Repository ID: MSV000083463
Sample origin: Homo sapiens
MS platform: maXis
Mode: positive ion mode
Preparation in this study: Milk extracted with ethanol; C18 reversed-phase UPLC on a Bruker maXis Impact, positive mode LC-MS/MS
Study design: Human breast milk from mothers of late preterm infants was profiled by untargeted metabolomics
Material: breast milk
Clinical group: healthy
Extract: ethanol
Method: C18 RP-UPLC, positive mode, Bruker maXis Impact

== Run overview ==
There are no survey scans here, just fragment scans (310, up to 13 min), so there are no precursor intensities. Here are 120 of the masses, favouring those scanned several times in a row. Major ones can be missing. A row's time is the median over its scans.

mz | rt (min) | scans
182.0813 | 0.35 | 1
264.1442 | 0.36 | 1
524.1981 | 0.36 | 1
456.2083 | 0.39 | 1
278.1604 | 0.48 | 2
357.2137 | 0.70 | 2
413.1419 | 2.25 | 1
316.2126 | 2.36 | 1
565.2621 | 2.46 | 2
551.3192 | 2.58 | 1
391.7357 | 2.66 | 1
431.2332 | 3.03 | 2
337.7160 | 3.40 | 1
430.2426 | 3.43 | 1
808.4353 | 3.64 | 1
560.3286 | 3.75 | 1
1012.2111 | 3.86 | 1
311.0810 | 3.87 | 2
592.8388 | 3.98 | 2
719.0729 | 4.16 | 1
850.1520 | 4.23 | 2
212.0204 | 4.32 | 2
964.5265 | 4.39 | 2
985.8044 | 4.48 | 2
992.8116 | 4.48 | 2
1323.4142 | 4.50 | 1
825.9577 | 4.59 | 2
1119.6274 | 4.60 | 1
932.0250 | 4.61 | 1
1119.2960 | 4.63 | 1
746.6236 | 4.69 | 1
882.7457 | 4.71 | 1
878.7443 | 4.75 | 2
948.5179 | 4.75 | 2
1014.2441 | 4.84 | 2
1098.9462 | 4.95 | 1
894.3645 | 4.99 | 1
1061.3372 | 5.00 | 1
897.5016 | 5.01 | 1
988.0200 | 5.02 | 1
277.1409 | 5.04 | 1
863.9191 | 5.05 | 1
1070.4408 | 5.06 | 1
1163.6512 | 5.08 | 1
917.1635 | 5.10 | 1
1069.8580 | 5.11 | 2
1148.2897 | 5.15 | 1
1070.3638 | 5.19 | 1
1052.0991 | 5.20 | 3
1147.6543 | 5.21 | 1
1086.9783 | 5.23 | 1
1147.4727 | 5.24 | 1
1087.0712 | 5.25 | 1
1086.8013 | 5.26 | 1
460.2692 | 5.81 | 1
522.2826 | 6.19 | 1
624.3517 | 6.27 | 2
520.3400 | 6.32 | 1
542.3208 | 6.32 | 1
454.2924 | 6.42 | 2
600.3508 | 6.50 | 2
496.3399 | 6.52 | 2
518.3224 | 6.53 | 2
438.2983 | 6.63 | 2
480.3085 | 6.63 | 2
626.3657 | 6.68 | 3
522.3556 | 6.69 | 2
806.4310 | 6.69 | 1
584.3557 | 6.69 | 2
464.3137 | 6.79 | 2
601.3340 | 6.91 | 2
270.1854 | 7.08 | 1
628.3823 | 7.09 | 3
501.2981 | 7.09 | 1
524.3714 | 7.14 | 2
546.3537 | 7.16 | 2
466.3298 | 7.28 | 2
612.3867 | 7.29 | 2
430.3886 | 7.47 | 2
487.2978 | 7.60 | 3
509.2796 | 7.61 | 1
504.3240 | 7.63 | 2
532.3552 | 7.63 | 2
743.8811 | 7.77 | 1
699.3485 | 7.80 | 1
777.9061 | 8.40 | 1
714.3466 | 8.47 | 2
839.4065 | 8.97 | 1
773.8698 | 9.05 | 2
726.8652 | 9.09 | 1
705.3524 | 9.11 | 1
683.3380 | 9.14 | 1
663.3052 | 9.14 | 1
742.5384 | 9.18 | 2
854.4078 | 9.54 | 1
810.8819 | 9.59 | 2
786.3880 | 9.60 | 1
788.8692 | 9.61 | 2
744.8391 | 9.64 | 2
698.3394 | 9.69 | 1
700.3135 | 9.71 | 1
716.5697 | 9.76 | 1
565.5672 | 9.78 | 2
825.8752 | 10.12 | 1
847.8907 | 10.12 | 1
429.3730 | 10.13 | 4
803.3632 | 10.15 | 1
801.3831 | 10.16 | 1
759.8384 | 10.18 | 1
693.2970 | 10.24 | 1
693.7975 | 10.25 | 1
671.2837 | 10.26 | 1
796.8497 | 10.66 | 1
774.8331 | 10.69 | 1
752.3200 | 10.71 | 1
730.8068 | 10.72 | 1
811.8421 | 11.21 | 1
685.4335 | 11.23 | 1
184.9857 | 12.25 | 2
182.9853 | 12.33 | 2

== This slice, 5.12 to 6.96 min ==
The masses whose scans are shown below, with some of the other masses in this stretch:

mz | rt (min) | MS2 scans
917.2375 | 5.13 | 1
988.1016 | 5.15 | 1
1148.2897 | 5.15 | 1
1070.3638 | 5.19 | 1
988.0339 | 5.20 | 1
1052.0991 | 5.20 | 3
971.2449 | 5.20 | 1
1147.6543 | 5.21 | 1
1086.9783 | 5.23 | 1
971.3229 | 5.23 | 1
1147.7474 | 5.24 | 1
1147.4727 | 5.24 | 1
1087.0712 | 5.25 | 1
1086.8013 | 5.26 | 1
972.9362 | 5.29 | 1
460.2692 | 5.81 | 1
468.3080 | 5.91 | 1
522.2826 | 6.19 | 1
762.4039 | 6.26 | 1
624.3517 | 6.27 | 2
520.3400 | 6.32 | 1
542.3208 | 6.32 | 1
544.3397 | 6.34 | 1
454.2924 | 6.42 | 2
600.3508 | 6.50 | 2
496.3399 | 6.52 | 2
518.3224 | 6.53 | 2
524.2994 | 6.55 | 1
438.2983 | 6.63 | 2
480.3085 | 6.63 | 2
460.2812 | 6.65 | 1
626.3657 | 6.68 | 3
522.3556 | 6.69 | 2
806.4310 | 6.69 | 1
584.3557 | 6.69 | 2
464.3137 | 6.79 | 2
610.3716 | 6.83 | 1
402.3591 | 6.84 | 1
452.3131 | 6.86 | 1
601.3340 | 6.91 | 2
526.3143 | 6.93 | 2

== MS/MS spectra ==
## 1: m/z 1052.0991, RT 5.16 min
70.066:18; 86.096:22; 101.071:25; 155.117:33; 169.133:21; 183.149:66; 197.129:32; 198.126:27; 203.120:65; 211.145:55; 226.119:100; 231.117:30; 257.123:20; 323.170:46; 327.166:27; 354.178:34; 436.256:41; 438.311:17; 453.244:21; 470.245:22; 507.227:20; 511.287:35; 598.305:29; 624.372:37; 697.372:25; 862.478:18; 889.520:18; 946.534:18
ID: Low-mass fragments fit 169.133 C9H17N2O+, 155.117 C8H15N2O+, 101.071 C4H9N2O+, 86.096 C5H12N+. Formula: undetermined. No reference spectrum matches.

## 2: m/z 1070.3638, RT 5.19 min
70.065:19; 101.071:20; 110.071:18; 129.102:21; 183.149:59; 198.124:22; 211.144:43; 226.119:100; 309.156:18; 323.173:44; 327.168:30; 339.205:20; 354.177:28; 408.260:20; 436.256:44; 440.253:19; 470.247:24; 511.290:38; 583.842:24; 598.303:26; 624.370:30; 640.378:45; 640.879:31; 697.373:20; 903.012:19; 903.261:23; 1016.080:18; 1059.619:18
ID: Low-mass fragments fit 129.102 C6H13N2O+, 110.071 C5H8N3+, 101.071 C4H9N2O+, 70.065 C4H8N+. Formula: undetermined. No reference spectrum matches.

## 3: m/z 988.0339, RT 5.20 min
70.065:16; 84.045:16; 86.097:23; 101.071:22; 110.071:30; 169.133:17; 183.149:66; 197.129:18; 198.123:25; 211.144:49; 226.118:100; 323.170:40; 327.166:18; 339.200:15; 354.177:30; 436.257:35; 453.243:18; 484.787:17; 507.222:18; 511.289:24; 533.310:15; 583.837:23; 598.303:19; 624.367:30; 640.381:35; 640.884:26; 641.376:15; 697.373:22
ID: Low-mass fragments fit 110.071 C5H8N3+, 101.071 C4H9N2O+, 70.065 C4H8N+. Formula: undetermined. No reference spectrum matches.

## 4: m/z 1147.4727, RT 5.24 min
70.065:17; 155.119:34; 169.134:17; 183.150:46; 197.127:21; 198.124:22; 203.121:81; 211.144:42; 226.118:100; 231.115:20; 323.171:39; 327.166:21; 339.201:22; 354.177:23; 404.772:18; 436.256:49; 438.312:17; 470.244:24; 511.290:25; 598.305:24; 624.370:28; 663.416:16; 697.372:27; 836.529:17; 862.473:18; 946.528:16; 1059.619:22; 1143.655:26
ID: Low-mass fragments fit 70.065 C4H8N+. Formula: undetermined. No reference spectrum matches.

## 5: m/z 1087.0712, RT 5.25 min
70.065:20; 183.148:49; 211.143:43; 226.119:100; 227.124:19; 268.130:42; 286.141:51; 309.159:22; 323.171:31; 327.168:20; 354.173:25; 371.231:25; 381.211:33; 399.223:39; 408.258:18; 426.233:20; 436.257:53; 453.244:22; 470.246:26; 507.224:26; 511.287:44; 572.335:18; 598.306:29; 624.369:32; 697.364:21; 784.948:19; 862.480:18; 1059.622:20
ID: Low-mass fragments fit 70.065 C4H8N+. Formula: undetermined. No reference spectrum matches.

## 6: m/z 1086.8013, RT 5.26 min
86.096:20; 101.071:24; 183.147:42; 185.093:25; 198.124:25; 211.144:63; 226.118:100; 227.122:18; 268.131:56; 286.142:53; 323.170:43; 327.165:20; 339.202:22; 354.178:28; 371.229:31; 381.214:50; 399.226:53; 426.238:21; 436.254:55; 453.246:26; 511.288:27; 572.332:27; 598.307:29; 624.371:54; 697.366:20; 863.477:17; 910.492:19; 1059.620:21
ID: Low-mass fragments fit 101.071 C4H9N2O+, 86.096 C5H12N+. Formula: undetermined. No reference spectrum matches.

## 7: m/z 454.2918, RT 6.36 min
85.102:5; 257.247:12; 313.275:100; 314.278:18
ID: Tentative composition C21H45NO7P+. A better scan would help confirm this.

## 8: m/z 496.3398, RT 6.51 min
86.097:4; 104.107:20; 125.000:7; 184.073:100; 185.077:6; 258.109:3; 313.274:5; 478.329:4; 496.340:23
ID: [M+H]+ of LPC 16:0, C24H50NO7P (rule-based lipid annotation). The spectrum gives chain length, not branching or attachment site.

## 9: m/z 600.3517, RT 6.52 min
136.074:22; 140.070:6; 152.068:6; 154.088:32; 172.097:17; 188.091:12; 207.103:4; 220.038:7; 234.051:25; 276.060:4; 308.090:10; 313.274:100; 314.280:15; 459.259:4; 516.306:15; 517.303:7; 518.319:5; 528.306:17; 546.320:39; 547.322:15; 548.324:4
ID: Mass differences fit 3 H2O to 546.320. Low-mass fragments fit 140.070 C7H10NO2+. Formula: undetermined. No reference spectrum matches.

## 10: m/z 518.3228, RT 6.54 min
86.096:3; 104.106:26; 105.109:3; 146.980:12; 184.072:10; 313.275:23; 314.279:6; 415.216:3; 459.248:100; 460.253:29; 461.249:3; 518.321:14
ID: Elutes with scan 8, and together they fit one molecule, C24H50NO7P, as [M+H]+ there and [M+Na]+ here. Lipid LPC 16:0 (C24H50NO7P, [M+Na]+); chains and positions are not fixed. Confidence 0.96.

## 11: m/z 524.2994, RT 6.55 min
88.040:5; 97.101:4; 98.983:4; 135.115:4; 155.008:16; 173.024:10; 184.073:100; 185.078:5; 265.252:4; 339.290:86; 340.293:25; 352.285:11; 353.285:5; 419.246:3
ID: A weak lead: LPS 18:1, C24H46NO9P, [M+H]+. Confidence 0.64.

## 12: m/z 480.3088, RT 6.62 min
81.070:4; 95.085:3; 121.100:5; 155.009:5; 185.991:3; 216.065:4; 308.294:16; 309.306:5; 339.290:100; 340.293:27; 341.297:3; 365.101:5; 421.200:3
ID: LPE 18:1, C23H46NO7P, [M+H]+; lysophosphatidylethanolamine by its class-specific fragments.

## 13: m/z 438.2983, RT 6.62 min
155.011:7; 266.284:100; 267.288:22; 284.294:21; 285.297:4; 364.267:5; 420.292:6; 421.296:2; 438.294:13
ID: Likely formula C21H44NO6P ([M+H]+, ion C21H45NO6P+). Confidence 0.98. Class: Glycerophospholipids.

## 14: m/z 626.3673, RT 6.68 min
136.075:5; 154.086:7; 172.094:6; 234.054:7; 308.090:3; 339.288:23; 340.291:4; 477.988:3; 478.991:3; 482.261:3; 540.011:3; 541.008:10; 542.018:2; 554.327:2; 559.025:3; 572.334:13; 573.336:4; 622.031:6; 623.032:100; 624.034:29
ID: Mass differences fit 3 H2O to 572.334. Low-mass fragments fit 154.086 C8H12NO2+, 136.075 C8H10NO+. Formula: undetermined. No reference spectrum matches.

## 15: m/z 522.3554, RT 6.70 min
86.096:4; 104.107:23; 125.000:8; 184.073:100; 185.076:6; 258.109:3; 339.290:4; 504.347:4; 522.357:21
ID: Lipid: LPC 18:1 (C26H52NO7P, [M+H]+).

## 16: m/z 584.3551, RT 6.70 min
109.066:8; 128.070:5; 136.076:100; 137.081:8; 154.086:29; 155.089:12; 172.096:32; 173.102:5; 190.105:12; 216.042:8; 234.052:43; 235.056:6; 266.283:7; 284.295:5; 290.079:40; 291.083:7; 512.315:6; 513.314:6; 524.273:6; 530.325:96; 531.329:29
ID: Low-mass fragments fit 172.096 C8H14NO3+, 154.086 C8H12NO2+, 136.076 C8H10NO+. Formula: undetermined. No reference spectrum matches.

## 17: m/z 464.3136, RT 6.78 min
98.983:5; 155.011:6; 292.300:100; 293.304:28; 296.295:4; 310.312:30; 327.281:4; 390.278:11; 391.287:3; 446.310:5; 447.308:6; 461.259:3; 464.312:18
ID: Likely formula C23H46NO6P ([M+H]+, ion C23H47NO6P+). Confidence 0.99. Class: Glycerophospholipids.
Ranked candidates for C23H46NO6P [M+H]+:
- CCCCCC=CCC=CCCCCCCCCNCCOP(=O)(O)OCC(O)CO (in silico): 0.14
- other: 0.86

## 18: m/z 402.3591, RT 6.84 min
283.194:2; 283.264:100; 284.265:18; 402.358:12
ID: Likely 2-hexadecanoyloxyethyl-bis(2-hydroxyethyl)-methylazanium, CCCCCCCCCCCCCCCC(=O)OCC[N+](C)(CCO)CCO or a close isomer (C23H48NO4, [M]+). Confidence 0.70.

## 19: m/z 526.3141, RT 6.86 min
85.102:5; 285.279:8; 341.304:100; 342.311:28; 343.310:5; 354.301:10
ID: A weak lead: LPS 18:0, C24H48NO9P, [M+H]+. Confidence 0.58.

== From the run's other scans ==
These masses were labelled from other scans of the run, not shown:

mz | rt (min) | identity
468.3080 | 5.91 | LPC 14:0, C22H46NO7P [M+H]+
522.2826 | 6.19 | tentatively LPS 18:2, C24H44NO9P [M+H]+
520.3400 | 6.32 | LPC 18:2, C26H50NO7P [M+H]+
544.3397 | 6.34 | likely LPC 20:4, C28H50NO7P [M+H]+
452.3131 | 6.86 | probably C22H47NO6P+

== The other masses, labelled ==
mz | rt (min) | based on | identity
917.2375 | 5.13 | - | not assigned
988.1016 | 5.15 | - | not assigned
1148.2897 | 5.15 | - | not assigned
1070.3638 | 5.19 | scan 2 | not assigned
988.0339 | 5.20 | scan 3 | not assigned
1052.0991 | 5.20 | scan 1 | not assigned
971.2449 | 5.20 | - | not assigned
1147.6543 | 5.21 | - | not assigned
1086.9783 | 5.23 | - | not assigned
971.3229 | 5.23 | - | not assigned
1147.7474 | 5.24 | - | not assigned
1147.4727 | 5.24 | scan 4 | not assigned
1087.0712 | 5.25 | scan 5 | not assigned
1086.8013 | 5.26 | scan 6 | not assigned
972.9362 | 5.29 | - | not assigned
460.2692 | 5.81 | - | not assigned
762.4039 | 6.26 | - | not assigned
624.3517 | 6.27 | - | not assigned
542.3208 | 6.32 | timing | probably [M+Na]+ of the molecule that gives 520.3400 (LPC 18:2)
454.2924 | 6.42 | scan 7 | tentatively C21H45NO7P+
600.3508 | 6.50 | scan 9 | not assigned
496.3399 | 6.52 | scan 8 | LPC 16:0, C24H50NO7P [M+H]+
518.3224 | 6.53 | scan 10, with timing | probably [M+Na]+ of the molecule that gives 496.3399 (LPC 16:0)
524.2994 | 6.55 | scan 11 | tentatively LPS 18:1, C24H46NO9P [M+H]+
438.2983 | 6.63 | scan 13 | probably C21H44NO6P [M+H]+
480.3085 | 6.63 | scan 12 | LPE 18:1, C23H46NO7P [M+H]+
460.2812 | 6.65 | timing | probably [M+Na]+ of the molecule that gives 438.2983 (C21H44NO6P)
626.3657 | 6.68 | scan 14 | not assigned
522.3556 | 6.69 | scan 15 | LPC 18:1, C26H52NO7P [M+H]+
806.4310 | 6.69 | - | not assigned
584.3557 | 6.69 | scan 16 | not assigned
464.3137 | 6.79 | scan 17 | probably C23H46NO6P [M+H]+
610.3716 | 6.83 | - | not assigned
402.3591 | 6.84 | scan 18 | likely 2-hexadecanoyloxyethyl-bis(2-hydroxyethyl)-methylazanium or an isomer, C23H48NO4 [M]+, usually a lab contaminant
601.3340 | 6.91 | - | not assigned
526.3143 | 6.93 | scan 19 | tentatively LPS 18:0, C24H48NO9P [M+H]+

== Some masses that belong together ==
- At 6.32 min, 2 masses probably come from one molecule, LPC 18:2 (C26H50NO7P): 520.3400 [M+H]+ and 542.3208 [M+Na]+.
- At 6.52 min, 2 masses probably come from one molecule, LPC 16:0 (C24H50NO7P): 496.3399 [M+H]+ and 518.3224 [M+Na]+.
- At 6.63 min, 2 masses probably come from one molecule, C21H44NO6P: 438.2983 [M+H]+ and 460.2812 [M+Na]+.